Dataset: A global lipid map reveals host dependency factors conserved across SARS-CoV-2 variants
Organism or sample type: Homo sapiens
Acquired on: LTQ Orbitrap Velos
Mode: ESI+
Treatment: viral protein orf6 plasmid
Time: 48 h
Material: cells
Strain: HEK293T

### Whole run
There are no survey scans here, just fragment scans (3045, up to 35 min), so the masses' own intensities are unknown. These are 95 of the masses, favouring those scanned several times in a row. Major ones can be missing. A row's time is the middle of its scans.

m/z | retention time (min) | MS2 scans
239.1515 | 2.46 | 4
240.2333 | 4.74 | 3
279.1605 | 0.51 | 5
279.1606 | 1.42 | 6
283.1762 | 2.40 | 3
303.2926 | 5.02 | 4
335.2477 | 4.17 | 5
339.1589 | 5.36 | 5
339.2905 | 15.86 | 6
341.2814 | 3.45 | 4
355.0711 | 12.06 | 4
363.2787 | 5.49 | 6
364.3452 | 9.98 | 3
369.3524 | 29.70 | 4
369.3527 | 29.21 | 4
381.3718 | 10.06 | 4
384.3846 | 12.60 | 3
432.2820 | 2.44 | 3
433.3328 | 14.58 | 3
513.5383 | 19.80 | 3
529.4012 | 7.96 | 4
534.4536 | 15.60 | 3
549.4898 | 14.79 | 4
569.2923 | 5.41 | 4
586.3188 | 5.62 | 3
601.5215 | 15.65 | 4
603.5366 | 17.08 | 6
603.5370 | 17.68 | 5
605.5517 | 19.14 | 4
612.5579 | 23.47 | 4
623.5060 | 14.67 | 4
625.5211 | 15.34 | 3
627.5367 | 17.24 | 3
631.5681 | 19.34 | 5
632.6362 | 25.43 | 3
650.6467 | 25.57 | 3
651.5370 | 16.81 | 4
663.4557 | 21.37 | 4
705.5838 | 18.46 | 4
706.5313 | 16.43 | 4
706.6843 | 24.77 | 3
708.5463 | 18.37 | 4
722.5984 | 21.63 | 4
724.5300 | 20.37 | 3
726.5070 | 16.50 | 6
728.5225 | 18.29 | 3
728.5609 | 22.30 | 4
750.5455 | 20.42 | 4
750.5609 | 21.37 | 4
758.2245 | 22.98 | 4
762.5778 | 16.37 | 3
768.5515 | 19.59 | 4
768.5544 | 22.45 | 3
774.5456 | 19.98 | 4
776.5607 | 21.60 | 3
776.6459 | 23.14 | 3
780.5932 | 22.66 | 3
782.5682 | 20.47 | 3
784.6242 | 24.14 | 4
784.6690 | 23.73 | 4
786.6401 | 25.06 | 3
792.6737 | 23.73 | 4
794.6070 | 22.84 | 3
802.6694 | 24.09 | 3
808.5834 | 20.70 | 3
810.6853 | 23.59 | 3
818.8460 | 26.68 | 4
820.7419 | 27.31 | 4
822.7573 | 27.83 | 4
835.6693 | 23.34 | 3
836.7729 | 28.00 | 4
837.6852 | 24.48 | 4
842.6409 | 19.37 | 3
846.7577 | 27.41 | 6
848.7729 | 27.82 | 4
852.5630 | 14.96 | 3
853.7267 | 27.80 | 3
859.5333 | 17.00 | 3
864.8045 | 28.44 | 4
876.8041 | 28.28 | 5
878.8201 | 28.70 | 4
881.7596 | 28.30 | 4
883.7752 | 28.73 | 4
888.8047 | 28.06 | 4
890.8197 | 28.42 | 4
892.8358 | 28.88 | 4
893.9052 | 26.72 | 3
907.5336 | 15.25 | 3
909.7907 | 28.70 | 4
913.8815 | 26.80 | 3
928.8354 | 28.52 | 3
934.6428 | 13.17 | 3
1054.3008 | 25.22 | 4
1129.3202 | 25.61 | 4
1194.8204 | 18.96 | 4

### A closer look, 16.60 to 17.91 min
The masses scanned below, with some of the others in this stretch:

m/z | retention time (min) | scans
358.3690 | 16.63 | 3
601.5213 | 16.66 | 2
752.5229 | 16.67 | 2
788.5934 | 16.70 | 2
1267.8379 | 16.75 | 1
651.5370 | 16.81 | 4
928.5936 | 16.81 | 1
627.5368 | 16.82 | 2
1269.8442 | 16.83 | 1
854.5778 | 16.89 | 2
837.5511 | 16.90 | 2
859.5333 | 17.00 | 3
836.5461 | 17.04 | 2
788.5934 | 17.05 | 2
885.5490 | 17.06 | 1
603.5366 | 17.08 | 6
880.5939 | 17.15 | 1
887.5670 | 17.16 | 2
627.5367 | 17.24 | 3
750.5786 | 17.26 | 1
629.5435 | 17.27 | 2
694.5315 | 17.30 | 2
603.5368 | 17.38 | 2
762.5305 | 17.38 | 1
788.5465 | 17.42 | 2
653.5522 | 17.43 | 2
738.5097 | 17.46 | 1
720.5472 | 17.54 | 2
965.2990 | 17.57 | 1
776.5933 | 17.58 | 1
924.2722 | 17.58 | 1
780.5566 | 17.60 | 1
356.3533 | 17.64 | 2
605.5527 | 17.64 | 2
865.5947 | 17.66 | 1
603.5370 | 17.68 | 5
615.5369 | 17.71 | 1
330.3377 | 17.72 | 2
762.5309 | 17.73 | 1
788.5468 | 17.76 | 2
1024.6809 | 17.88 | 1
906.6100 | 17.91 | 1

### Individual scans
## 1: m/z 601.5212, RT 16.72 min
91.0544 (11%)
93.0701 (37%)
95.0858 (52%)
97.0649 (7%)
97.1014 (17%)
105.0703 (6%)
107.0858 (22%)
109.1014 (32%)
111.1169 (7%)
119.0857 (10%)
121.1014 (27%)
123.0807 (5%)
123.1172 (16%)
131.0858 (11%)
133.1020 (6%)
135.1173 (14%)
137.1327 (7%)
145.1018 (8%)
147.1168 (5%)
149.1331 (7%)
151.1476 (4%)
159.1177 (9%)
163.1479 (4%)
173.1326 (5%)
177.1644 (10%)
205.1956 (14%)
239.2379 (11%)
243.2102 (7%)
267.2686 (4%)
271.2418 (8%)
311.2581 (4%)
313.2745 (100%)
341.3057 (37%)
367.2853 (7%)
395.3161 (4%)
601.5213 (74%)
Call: Ion formula probably C39H69O4+.
Peak formulas, by exact mass:
601.5213 C39H69O4+ (precursor)
395.3161 C24H43O4+
367.2853 C22H39O4+
341.3057 C21H41O3+
313.2745 C19H37O3+
267.2686 C18H35O+
239.2379 C16H31O+
205.1956 C15H25+
177.1644 C13H21+
173.1326 C13H17+
163.1479 C12H19+
159.1177 C12H15+
149.1331 C11H17+
147.1168 C11H15+
145.1018 C11H13+
137.1327 C10H17+
135.1173 C10H15+
133.1020 C10H13+
131.0858 C10H11+
123.1172 C9H15+
123.0807 C8H11O+
121.1014 C9H13+
119.0857 C9H11+
111.1169 C8H15+
109.1014 C8H13+
107.0858 C8H11+
105.0703 C8H9+
97.1014 C7H13+
97.0649 C6H9O+
95.0858 C7H11+
93.0701 C7H9+
91.0544 C7H7+

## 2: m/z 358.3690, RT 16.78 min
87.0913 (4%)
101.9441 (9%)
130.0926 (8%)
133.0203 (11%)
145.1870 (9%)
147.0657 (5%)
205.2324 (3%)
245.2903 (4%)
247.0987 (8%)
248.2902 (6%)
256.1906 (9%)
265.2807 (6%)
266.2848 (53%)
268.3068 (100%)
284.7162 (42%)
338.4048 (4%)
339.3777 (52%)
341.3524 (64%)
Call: Ion formula probably C22H48NO2+. A better scan would help confirm this.

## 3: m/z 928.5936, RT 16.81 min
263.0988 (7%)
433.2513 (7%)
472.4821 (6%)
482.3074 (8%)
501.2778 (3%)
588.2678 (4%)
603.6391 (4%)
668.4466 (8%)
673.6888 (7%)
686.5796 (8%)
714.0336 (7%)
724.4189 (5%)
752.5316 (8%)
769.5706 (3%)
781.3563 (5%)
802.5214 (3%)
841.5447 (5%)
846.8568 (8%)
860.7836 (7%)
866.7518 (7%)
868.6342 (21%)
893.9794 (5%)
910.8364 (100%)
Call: Ion formula probably C49H87NO13P+. A better scan would help confirm this. Some main peaks are unassigned, so the spectrum may be mixed.

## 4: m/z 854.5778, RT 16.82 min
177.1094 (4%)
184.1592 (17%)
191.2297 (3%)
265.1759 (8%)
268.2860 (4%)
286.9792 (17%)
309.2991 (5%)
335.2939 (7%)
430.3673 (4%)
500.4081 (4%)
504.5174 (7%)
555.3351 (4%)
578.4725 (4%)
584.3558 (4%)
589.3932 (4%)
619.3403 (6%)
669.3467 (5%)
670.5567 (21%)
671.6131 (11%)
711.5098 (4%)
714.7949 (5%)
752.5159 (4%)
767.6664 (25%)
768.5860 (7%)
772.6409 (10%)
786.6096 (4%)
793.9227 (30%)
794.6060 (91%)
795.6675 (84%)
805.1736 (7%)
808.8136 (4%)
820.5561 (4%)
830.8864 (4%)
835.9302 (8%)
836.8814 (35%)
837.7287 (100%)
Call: Ion formula probably C43H85NO13P+. Some main peaks are unassigned, so the spectrum may be mixed.

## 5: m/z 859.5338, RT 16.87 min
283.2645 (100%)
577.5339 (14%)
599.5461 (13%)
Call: Ion formula probably C43H81NaO13P+. A better scan would help confirm this. Confidence 0.70.
Peak formulas, by exact mass:
283.2645 C18H35O2+

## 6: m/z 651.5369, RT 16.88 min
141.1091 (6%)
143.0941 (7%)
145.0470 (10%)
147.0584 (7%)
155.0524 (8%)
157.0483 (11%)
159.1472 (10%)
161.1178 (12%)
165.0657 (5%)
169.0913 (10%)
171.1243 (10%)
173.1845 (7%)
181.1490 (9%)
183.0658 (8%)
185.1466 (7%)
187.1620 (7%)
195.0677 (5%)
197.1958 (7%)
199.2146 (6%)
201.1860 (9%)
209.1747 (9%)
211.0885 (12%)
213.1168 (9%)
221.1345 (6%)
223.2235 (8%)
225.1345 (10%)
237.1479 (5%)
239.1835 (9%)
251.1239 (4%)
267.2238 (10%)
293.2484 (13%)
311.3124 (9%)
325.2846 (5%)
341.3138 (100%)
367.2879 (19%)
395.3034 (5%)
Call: Ion formula probably C43H71O4+. A better scan would help confirm this. Some main peaks are unassigned, so the spectrum may be mixed.

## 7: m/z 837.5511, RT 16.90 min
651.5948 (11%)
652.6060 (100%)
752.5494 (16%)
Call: Ion formula probably C43H82O13P+. Another ion of the same compound would help confirm this.

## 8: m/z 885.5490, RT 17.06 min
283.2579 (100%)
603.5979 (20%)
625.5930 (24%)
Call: Ion formula probably C45H83NaO13P+. A better scan would help confirm this. Some main peaks are unassigned, so the spectrum may be mixed.

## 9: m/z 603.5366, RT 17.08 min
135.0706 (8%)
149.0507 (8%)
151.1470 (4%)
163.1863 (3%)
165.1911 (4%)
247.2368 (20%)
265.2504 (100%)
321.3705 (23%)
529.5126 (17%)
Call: Ion formula probably C39H71O4+.

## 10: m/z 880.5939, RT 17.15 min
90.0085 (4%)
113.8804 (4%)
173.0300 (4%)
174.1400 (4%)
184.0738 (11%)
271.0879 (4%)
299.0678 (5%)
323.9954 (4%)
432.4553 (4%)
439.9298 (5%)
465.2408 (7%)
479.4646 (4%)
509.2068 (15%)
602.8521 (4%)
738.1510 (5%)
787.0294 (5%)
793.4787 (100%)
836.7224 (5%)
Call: Ion formula probably C45H87NO13P+. A better scan would help confirm this.

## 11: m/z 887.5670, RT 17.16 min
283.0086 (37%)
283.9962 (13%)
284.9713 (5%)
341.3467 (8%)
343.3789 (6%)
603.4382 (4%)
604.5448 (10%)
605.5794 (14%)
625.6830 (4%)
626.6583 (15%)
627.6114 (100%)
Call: Likely the lipid PI 38:4 (C47H83O13P, [M+H]+). A better scan would help confirm this. Confidence 0.74.
Peak formulas, by exact mass:
627.6114 C43H79O2+
283.0086 C11H7O9+

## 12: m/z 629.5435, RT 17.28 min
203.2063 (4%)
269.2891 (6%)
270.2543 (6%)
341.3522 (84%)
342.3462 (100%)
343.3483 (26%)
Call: Ion formula probably C41H71O4+. The selected precursor is its M+2 isotope peak.

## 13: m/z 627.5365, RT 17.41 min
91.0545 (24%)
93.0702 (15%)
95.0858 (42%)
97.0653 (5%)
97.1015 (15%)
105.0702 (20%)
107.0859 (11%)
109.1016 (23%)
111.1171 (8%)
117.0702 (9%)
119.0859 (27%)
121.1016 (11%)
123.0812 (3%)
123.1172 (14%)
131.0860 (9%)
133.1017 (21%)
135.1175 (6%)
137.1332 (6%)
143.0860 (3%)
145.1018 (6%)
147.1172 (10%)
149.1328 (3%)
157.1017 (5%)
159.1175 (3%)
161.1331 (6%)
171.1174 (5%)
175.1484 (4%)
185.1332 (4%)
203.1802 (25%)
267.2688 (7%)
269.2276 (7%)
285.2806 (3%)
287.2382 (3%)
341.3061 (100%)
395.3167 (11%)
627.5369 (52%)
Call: Ion formula probably C41H71O4+.
Peak formulas, by exact mass:
627.5369 C41H71O4+ (precursor)
395.3167 C24H43O4+
341.3061 C21H41O3+
269.2276 C20H29+
267.2688 C18H35O+
203.1802 C15H23+
185.1332 C14H17+
171.1174 C13H15+
161.1331 C12H17+
157.1017 C12H13+
147.1172 C11H15+
145.1018 C11H13+
137.1332 C10H17+
135.1175 C10H15+
133.1017 C10H13+
131.0860 C10H11+
123.1172 C9H15+
121.1016 C9H13+
119.0859 C9H11+
117.0702 C9H9+
111.1171 C8H15+
109.1016 C8H13+
107.0859 C8H11+
105.0702 C8H9+
97.1015 C7H13+
97.0653 C6H9O+
95.0858 C7H11+
93.0702 C7H9+
91.0545 C7H7+

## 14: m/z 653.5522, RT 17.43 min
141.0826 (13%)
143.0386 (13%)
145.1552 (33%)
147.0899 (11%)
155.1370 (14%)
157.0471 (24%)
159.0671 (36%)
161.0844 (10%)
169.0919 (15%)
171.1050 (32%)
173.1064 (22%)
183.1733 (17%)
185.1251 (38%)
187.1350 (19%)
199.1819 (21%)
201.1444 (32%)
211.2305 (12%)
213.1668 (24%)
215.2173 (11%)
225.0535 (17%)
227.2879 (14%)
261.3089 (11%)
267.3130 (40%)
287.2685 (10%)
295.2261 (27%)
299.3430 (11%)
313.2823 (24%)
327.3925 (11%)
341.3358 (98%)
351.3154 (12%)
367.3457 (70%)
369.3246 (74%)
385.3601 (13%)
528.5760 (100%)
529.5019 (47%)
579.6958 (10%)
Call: Composition C43H73O4+; not identified further. A better scan would help confirm this. Some main peaks are unassigned, so the spectrum may be mixed.

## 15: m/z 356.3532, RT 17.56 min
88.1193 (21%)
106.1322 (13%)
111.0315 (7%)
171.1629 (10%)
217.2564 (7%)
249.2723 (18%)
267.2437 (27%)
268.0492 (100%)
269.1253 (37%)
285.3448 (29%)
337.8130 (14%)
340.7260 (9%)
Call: Composition C22H46NO2+; not identified further. Some main peaks are unassigned, so the spectrum may be mixed.

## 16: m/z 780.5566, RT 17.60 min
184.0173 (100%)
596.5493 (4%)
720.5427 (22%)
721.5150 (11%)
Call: Likely the lipid PC 36:5 (C44H78NO8P, [M+H]+). Confidence 0.78.
Peak formulas, by exact mass:
184.0173 C7H7NO3P+

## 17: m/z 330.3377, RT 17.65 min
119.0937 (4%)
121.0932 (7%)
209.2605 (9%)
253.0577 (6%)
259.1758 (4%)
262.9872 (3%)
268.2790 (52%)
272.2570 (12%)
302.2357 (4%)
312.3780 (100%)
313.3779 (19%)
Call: Ion formula probably C20H44NO2+. Some main peaks are unassigned, so the spectrum may be mixed.

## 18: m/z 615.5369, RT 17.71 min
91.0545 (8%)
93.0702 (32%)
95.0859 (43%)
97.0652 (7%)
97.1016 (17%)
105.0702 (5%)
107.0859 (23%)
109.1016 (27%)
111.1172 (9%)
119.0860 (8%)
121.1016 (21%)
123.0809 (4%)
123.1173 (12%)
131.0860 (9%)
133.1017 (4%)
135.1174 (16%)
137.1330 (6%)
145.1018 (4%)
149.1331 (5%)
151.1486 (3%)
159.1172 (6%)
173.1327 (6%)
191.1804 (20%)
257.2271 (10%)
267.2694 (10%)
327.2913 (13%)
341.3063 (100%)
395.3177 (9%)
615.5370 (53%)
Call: Ion formula probably C40H71O4+. Confidence 0.87. Class: Glycerolipids.
Peak formulas, by exact mass:
615.5370 C40H71O4+ (precursor)
395.3177 C24H43O4+
341.3063 C21H41O3+
327.2913 C20H39O3+
267.2694 C18H35O+
257.2271 C19H29+
191.1804 C14H23+
173.1327 C13H17+
159.1172 C12H15+
149.1331 C11H17+
145.1018 C11H13+
137.1330 C10H17+
135.1174 C10H15+
131.0860 C10H11+
123.1173 C9H15+
123.0809 C8H11O+
121.1016 C9H13+
119.0860 C9H11+
111.1172 C8H15+
109.1016 C8H13+
107.0859 C8H11+
105.0702 C8H9+
97.1016 C7H13+
97.0652 C6H9O+
95.0859 C7H11+
93.0702 C7H9+
91.0545 C7H7+

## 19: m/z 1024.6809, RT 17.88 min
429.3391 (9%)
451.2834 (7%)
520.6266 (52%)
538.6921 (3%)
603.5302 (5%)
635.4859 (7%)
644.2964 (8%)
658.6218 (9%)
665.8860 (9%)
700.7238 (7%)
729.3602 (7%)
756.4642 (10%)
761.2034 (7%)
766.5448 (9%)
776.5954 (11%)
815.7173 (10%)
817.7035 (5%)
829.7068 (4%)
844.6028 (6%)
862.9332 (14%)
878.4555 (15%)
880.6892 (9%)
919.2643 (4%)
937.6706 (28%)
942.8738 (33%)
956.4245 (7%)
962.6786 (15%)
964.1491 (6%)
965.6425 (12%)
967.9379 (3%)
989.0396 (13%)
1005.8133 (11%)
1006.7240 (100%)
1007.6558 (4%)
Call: Ion formula probably C52H98NO18+. A better scan would help confirm this. Some main peaks are unassigned, so the spectrum may be mixed.

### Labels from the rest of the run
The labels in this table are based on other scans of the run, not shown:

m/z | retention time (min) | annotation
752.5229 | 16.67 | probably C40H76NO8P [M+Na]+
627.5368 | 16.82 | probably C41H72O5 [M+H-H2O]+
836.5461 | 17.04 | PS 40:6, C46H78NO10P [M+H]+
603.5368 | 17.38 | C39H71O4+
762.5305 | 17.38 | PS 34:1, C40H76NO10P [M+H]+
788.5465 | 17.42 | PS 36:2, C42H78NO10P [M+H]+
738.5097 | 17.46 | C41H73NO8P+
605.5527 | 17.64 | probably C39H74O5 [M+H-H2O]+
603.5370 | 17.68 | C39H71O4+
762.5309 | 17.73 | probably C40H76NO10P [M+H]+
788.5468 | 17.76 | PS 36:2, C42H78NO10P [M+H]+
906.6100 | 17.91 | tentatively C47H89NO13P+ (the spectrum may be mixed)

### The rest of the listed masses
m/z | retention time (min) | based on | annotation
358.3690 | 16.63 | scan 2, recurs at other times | tentatively C22H48NO2+ (perhaps background, or a peak's tail)
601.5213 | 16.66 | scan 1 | tentatively C39H69O4+
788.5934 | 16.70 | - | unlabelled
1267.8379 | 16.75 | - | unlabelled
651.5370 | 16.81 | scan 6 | tentatively C43H71O4+ (the spectrum may be mixed)
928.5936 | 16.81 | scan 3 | tentatively C49H87NO13P+ (the spectrum may be mixed)
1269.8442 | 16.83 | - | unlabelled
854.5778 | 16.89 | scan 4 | tentatively C43H85NO13P+ (the spectrum may be mixed)
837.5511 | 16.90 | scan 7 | tentatively C43H82O13P+
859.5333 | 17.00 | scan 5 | tentatively C43H81NaO13P+
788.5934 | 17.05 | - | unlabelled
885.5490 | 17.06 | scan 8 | tentatively C45H83NaO13P+ (the spectrum may be mixed)
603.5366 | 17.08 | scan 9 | tentatively C39H71O4+
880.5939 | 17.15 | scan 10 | tentatively C45H87NO13P+
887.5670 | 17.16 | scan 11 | likely PI 38:4, C47H83O13P [M+H]+
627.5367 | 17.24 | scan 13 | tentatively C41H71O4+
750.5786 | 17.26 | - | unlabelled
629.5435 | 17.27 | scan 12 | perhaps an isotope peak of C41H71O4+
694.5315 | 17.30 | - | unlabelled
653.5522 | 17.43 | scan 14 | probably C43H73O4+ (the spectrum may be mixed)
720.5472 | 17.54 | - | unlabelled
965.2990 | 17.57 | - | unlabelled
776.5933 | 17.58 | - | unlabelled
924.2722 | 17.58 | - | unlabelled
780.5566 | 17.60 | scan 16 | likely PC 36:5, C44H78NO8P [M+H]+
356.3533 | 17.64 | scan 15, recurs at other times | probably C22H46NO2+ (the spectrum may be mixed) (perhaps background, or a peak's tail)
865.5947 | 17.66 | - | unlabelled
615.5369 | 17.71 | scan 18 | tentatively C40H71O4+
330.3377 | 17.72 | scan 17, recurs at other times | tentatively C20H44NO2+ (the spectrum may be mixed) (perhaps background, or a peak's tail)
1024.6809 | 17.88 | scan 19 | tentatively C52H98NO18+ (the spectrum may be mixed)